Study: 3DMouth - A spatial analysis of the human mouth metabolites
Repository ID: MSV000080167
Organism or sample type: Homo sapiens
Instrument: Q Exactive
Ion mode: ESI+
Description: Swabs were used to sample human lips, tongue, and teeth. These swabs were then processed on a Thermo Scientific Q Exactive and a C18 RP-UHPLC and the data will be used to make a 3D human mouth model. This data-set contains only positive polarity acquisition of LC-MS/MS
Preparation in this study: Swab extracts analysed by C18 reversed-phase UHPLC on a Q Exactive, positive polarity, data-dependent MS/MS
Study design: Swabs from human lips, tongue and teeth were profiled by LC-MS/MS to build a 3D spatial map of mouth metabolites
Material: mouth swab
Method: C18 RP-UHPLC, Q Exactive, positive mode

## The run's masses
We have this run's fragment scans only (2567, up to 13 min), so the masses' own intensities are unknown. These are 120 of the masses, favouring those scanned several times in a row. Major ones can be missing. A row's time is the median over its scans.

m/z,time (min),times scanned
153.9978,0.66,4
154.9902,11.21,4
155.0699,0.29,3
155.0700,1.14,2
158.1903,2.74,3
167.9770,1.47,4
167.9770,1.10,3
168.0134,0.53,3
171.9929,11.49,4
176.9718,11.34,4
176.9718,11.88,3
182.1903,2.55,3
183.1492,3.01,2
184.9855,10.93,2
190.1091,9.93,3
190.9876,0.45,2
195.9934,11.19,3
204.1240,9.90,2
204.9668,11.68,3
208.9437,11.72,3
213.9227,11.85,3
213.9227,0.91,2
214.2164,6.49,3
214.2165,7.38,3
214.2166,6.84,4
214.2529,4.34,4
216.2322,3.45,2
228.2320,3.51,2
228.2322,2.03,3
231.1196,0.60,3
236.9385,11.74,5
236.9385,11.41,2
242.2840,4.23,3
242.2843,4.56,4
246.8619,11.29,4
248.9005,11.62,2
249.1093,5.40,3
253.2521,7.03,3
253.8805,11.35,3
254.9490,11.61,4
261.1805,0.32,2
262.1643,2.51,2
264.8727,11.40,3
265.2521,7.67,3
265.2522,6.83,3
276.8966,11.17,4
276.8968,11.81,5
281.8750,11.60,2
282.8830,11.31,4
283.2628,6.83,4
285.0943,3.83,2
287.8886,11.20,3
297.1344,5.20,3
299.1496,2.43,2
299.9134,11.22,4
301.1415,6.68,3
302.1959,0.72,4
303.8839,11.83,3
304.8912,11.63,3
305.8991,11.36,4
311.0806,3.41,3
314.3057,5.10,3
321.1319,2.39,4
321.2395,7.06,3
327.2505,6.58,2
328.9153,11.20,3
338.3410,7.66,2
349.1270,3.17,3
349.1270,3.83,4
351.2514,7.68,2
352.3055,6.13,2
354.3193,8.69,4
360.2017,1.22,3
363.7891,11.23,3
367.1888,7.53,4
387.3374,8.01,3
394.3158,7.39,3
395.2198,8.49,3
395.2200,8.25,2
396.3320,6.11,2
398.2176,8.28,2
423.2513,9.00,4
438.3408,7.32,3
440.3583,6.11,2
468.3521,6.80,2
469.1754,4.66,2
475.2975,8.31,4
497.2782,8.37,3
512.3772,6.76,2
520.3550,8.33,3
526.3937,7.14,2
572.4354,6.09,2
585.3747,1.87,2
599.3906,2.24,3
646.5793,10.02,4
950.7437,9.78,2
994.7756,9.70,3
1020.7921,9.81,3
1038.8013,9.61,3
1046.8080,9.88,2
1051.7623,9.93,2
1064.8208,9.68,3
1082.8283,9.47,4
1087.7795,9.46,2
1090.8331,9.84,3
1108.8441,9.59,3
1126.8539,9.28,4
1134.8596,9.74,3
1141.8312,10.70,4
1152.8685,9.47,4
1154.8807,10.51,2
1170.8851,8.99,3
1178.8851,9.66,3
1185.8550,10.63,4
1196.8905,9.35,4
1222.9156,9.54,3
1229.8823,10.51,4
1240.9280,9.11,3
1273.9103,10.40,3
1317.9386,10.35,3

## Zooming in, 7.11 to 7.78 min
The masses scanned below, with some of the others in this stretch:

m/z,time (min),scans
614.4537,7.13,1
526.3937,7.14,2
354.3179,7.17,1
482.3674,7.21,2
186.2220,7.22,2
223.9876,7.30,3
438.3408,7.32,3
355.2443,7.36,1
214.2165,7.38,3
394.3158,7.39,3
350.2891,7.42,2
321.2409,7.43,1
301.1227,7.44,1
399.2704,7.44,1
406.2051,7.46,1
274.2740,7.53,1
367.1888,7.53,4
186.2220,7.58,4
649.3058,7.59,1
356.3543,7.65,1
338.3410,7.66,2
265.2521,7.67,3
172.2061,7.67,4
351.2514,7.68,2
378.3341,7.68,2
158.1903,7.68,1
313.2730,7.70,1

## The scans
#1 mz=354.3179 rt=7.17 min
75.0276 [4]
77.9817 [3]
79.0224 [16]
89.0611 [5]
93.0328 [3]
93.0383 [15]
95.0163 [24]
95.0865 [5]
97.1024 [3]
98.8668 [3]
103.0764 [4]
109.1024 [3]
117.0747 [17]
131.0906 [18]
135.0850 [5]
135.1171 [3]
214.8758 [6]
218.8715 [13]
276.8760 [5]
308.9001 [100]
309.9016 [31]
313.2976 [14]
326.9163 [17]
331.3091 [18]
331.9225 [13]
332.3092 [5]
Fragments with one fitting formula: 95.0865 C7H11+, 89.0611 C4H9O2+. Formula: undetermined. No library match.

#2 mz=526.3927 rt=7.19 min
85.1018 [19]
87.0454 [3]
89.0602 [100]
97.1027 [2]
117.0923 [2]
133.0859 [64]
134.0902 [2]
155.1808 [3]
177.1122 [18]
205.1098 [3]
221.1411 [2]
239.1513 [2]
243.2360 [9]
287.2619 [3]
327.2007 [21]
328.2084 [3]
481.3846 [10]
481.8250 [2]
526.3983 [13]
Tentative composition C26H56NO9+. A better scan would help confirm this.
Annotated peaks:
- 85.1018: C6H13+
- 89.0602: C4H9O2+
- 133.0859: C6H13O3+
- 177.1122: C8H17O4+
- 327.2007: C14H31O8+ (loss of C12H25NO)
- 526.3983: C26H56NO9+ precursor

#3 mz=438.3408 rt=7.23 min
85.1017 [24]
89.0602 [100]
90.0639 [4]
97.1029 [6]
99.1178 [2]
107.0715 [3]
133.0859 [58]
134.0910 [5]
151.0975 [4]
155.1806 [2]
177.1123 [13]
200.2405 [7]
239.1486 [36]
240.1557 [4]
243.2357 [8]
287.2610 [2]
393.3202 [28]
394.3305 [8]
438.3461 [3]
Losses from the precursor: CH3NO to 393.3202. Fragments with one fitting formula: 97.1029 C7H13+, 89.0602 C4H9O2+, 85.1017 C6H13+. Ranked ion formulas (unconfirmed): C22H48NO7+ 0.12. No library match.

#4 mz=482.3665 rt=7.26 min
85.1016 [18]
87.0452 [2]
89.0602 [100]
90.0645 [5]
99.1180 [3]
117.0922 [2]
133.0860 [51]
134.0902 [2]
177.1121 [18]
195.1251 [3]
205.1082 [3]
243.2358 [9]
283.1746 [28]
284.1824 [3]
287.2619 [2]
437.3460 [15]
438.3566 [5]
C24H52NO8+; most likely C24H48O8 as [M+NH4]+. No structure assigned. Class: Carboxylic acids and derivatives.
Annotated peaks:
- 85.1016: C6H13+
- 89.0602: C4H9O2+
- 133.0860: C6H13O3+
- 177.1121: C8H17O4+
- 283.1746: C12H27O7+ (loss of C12H25NO)
- 437.3460: C23H49O7+ (loss of CH3NO)

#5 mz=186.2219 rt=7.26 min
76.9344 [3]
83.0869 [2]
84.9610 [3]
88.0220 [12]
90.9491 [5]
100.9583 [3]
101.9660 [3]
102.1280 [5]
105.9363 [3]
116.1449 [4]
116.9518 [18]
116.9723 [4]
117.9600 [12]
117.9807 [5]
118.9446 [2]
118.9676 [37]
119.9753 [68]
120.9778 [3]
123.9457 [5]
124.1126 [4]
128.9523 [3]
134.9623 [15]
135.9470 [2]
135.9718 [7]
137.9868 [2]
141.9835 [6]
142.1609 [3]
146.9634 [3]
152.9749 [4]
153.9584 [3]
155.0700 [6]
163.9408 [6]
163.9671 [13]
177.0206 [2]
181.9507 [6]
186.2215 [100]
Tentative composition C12H28N+. A better scan would help confirm this. Some main peaks are unassigned, so the spectrum may be mixed.

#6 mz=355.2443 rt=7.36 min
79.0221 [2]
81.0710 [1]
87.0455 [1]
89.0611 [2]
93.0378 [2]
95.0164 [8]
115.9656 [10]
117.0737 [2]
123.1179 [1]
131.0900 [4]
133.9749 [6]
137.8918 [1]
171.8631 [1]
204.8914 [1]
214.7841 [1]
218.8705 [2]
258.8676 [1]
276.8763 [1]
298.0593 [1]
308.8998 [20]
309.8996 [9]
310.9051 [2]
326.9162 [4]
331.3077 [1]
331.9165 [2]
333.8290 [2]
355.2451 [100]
The ion is C18H36NaO5+. Another ion of the same compound would help confirm this.

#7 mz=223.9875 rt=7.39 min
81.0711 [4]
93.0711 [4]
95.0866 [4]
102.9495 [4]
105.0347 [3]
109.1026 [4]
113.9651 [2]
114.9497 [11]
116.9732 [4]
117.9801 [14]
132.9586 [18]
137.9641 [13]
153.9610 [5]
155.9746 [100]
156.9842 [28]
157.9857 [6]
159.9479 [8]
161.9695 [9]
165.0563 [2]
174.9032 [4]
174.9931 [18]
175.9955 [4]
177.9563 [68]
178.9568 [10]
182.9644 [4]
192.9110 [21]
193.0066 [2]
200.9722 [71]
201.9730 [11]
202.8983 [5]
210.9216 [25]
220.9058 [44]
Likely inorganic or metal-containing ion.

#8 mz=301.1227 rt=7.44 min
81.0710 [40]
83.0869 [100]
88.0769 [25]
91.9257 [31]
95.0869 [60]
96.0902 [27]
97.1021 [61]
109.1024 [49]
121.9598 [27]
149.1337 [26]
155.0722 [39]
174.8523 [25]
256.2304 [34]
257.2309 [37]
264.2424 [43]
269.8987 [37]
Fragments with one fitting formula: 149.1337 C11H17+, 109.1024 C8H13+, 97.1021 C7H13+, 95.0869 C7H11+, 88.0769 C4H10NO+, 83.0869 C6H11+, 81.0710 C6H9+. Ranked ion formulas (unconfirmed): C13H21N2O4S+ 0.11. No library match.

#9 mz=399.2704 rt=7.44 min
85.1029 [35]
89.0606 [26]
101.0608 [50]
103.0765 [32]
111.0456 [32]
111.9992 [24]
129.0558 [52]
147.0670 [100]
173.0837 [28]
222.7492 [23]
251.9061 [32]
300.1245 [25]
Fragments with one fitting formula: 111.0456 C6H7O2+, 103.0765 C5H11O2+, 101.0608 C5H9O2+, 89.0606 C4H9O2+. Formula: undetermined. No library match.

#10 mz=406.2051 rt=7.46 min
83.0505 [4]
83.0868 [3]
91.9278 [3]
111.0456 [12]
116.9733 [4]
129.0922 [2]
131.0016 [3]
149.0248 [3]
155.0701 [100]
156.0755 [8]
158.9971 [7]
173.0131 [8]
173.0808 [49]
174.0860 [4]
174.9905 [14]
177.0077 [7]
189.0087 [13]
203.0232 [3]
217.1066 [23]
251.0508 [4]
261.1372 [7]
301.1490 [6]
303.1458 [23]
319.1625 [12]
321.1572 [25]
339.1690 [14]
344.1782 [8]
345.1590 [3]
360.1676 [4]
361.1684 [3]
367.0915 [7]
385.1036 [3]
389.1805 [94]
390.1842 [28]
Tentatively 1,4,7,14,17-pentaoxacyclotricosane-8,13,18,23-tetrone, O=C1CCCCC(=O)OCCOC(=O)CCCCC(=O)OCCOCCO1 or a related isomer (C18H28O9, [M+NH4]+).
Annotated peaks:
- 83.0505: C5H7O+
- 111.0456: C6H7O2+
- 155.0701: C8H11O3+
- 173.0808: C8H13O4+
- 217.1066: C10H17O5+ (loss of C8H15NO4)
- 301.1490: C11H25O9+ (loss of C7H7N)
- 303.1458: C14H23O7+ (loss of C4H9NO2)
- 321.1572: C14H25O8+ (loss of C4H7NO)
- 360.1676: C16H26NO8+ (loss of C2H6O)
- 389.1805: C18H29O9+ (loss of NH3)
Possible structures for C18H28O9 [M+NH4]+ (probability):
- 36% 1,4,7,14,17-pentaoxacyclotricosane-8,13,18,23-tetrone, O=C1CCCCC(=O)OCCOC(=O)CCCCC(=O)OCCOCCO1
- 64% something else

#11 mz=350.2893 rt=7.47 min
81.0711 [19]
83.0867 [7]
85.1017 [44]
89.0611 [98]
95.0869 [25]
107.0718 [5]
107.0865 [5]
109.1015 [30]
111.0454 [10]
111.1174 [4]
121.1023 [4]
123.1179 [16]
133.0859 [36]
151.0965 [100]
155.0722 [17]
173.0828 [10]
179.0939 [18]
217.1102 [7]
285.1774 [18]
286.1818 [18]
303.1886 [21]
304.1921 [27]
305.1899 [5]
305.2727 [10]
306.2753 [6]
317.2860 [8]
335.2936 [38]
C18H40NO5+; most likely C18H36O5 as [M+NH4]+. No structure assigned. A better scan would help confirm this.
Annotated peaks:
- 81.0711: C6H9+
- 83.0867: C6H11+
- 85.1017: C6H13+
- 95.0869: C7H11+
- 107.0718: C4H11O3+
- 107.0865: C8H11+
- 109.1015: C8H13+
- 111.0454: C6H7O2+
- 111.1174: C8H15+
- 121.1023: C9H13+
- 123.1179: C9H15+
- 151.0965: C6H15O4+ (loss of C12H25NO)
- 155.0722: C8H11O3+
- 173.0828: C8H13O4+
Possible structures for C18H36O5 [M+NH4]+ (probability):
- 12% CCCCCCCCCCCOCCOCCOCCOC=O (in silico)
- 88% something else

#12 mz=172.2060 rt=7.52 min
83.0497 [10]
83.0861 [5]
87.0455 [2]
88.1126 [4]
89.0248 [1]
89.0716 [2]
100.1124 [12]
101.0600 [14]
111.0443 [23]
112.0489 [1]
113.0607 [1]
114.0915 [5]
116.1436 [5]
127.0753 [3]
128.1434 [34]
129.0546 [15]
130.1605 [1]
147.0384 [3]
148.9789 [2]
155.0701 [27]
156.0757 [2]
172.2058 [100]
Tentative composition C11H26N+. The call may need more than this one scan.

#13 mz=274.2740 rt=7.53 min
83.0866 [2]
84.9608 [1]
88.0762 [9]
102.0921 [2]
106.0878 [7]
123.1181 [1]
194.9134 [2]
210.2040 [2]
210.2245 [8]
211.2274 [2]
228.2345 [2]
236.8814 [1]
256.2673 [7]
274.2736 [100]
The ion is C16H36NO2+. A better scan would help confirm this.

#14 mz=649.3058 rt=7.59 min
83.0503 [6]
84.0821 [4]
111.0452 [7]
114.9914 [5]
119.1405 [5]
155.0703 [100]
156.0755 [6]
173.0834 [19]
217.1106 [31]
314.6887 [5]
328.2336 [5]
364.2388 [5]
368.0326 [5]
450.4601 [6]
Fragments with one fitting formula: 111.0452 C6H7O2+, 83.0503 C5H7O+. Formula: undetermined. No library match.

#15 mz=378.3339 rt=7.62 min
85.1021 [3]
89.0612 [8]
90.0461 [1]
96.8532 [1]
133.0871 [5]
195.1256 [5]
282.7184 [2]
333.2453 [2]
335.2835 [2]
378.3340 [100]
C22H45NNaO2+; most likely C22H45NO2 as [M+Na]+. No structure assigned. Another ion of the same compound would help confirm this.
Annotated peaks:
- 85.1021: C6H13+
- 378.3340: C22H45NNaO2+ precursor

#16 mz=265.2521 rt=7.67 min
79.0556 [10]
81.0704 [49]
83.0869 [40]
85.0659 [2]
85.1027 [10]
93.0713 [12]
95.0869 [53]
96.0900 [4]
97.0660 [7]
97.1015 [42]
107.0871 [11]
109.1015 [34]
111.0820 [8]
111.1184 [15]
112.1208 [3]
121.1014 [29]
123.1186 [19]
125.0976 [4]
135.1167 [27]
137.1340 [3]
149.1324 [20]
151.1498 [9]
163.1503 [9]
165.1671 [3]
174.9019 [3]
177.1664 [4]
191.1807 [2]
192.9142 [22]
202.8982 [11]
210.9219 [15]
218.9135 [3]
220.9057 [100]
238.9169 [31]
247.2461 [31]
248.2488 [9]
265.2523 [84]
C18H33O+; most likely C18H34O2 as [M+H-H2O]+. No structure assigned. A better scan would help confirm this.
Annotated peaks:
- 79.0556: C6H7+ (loss of C12H26O)
- 81.0704: C6H9+ (loss of C12H24O)
- 83.0869: C6H11+ (loss of C12H22O)
- 85.1027: C6H13+ (loss of C12H20O)
- 93.0713: C7H9+ (loss of C11H24O)
- 95.0869: C7H11+ (loss of C11H22O)
- 97.0660: C6H9O+ (loss of C12H24)
- 97.1015: C7H13+ (loss of C11H20O)
- 107.0871: C8H11+ (loss of C10H22O)
- 109.1015: C8H13+ (loss of C10H20O)
- 111.0820: C7H11O+ (loss of C11H22)
- 111.1184: C8H15+ (loss of C10H18O)
- 121.1014: C9H13+ (loss of C9H20O)
- 123.1186: C9H15+ (loss of C9H18O)
- 125.0976: C8H13O+ (loss of C10H20)
- 135.1167: C10H15+ (loss of C8H18O)
- 149.1324: C11H17+ (loss of C7H16O)
- 151.1498: C11H19+ (loss of C7H14O)
- 265.2523: C18H33O+ precursor

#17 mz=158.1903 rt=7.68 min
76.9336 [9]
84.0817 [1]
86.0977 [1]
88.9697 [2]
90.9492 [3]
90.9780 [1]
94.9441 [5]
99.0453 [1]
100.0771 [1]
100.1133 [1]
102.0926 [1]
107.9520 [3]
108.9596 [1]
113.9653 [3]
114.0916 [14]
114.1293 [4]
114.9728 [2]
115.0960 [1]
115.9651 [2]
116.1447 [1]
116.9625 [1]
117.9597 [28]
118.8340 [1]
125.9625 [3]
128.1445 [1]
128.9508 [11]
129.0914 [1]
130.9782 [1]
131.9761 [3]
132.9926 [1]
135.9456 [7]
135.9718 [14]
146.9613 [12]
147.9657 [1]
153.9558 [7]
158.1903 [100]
Likely inorganic or metal-containing ion. A better scan would help confirm this.

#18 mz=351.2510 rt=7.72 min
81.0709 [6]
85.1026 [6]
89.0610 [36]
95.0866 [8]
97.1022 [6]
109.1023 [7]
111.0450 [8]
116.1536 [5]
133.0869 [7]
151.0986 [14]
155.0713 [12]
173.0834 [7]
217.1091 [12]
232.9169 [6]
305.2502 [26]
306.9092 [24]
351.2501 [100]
C19H36NaO4+; most likely C19H36O4 as [M+Na]+. No structure assigned. A better scan would help confirm this.
Annotated peaks:
- 81.0709: C6H9+
- 85.1026: C6H13+
- 95.0866: C7H11+
- 97.1022: C7H13+
- 109.1023: C8H13+
- 111.0450: C6H7O2+
- 155.0713: C8H11O3+
- 351.2501: C19H36NaO4+ precursor

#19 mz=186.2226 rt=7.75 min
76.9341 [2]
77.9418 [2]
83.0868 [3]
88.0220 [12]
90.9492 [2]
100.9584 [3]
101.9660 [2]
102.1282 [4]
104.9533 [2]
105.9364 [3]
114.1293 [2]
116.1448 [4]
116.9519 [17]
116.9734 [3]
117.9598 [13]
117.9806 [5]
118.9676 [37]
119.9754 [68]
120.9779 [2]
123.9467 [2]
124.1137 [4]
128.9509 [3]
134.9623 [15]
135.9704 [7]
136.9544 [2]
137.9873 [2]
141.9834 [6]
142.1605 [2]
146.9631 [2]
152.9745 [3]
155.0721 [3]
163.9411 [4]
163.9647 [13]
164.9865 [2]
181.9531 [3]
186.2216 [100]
Tentative composition C12H28N+. A better scan would help confirm this. Some main peaks are unassigned, so the spectrum may be mixed.

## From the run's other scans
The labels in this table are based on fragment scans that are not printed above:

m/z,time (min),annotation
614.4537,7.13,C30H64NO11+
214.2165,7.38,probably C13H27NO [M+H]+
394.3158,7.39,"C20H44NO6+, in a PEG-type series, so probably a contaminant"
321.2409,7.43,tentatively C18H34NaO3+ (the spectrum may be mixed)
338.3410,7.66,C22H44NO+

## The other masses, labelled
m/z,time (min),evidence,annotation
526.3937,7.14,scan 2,"tentatively C26H56NO9+, in a PEG-type series, so probably a contaminant"
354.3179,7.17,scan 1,no label
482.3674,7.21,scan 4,"probably C24H48O8 [M+NH4]+, in a PEG-type series, so probably a contaminant"
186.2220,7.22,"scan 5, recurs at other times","tentatively C12H28N+ (the spectrum may be mixed) (perhaps background, or a peak's tail)"
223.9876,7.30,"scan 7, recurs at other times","probably an inorganic or metal-containing ion (perhaps background, or a peak's tail)"
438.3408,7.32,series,"likely a PEG-type polymer or detergent, in a series 44.026 Da apart in neutral mass"
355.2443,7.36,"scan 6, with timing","probably [M+Na]+ of the molecule that gives 350.2891 (C18H36O5), in a PEG-type series, so probably a contaminant"
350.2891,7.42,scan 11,"probably C18H36O5 [M+NH4]+, in a PEG-type series, so probably a contaminant"
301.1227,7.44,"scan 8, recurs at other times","no label (perhaps background, or a peak's tail)"
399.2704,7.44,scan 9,no label
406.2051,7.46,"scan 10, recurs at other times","tentatively 1,4,7,14,17-pentaoxacyclotricosane-8,13,18,23-tetrone or an isomer, C18H28O9 [M+NH4]+, usually a lab contaminant (perhaps background, or a peak's tail)"
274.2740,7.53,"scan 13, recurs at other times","probably C16H36NO2+ (perhaps background, or a peak's tail)"
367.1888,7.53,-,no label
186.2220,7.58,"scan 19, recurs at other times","tentatively C12H28N+ (the spectrum may be mixed) (perhaps background, or a peak's tail)"
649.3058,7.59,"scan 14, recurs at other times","no label (perhaps background, or a peak's tail)"
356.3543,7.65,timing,probably [M+H]+ of the molecule that gives 378.3341 (C22H45NO2)
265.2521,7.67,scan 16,probably C18H34O2 [M+H-H2O]+
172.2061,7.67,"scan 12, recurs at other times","tentatively C11H26N+ (perhaps background, or a peak's tail)"
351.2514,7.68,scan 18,probably C19H36O4 [M+Na]+
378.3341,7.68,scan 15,probably C22H45NO2 [M+Na]+
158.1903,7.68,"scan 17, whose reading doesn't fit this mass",no label
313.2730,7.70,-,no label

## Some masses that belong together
- At 7.42 min, 2 masses probably come from one molecule, C18H36O5, in a PEG-type series, so probably a contaminant: 350.2891 [M+NH4]+ and 355.2443 [M+Na]+.
- At 7.68 min, 2 masses probably come from one molecule, C22H45NO2: 378.3341 [M+Na]+ and 356.3543 [M+H]+.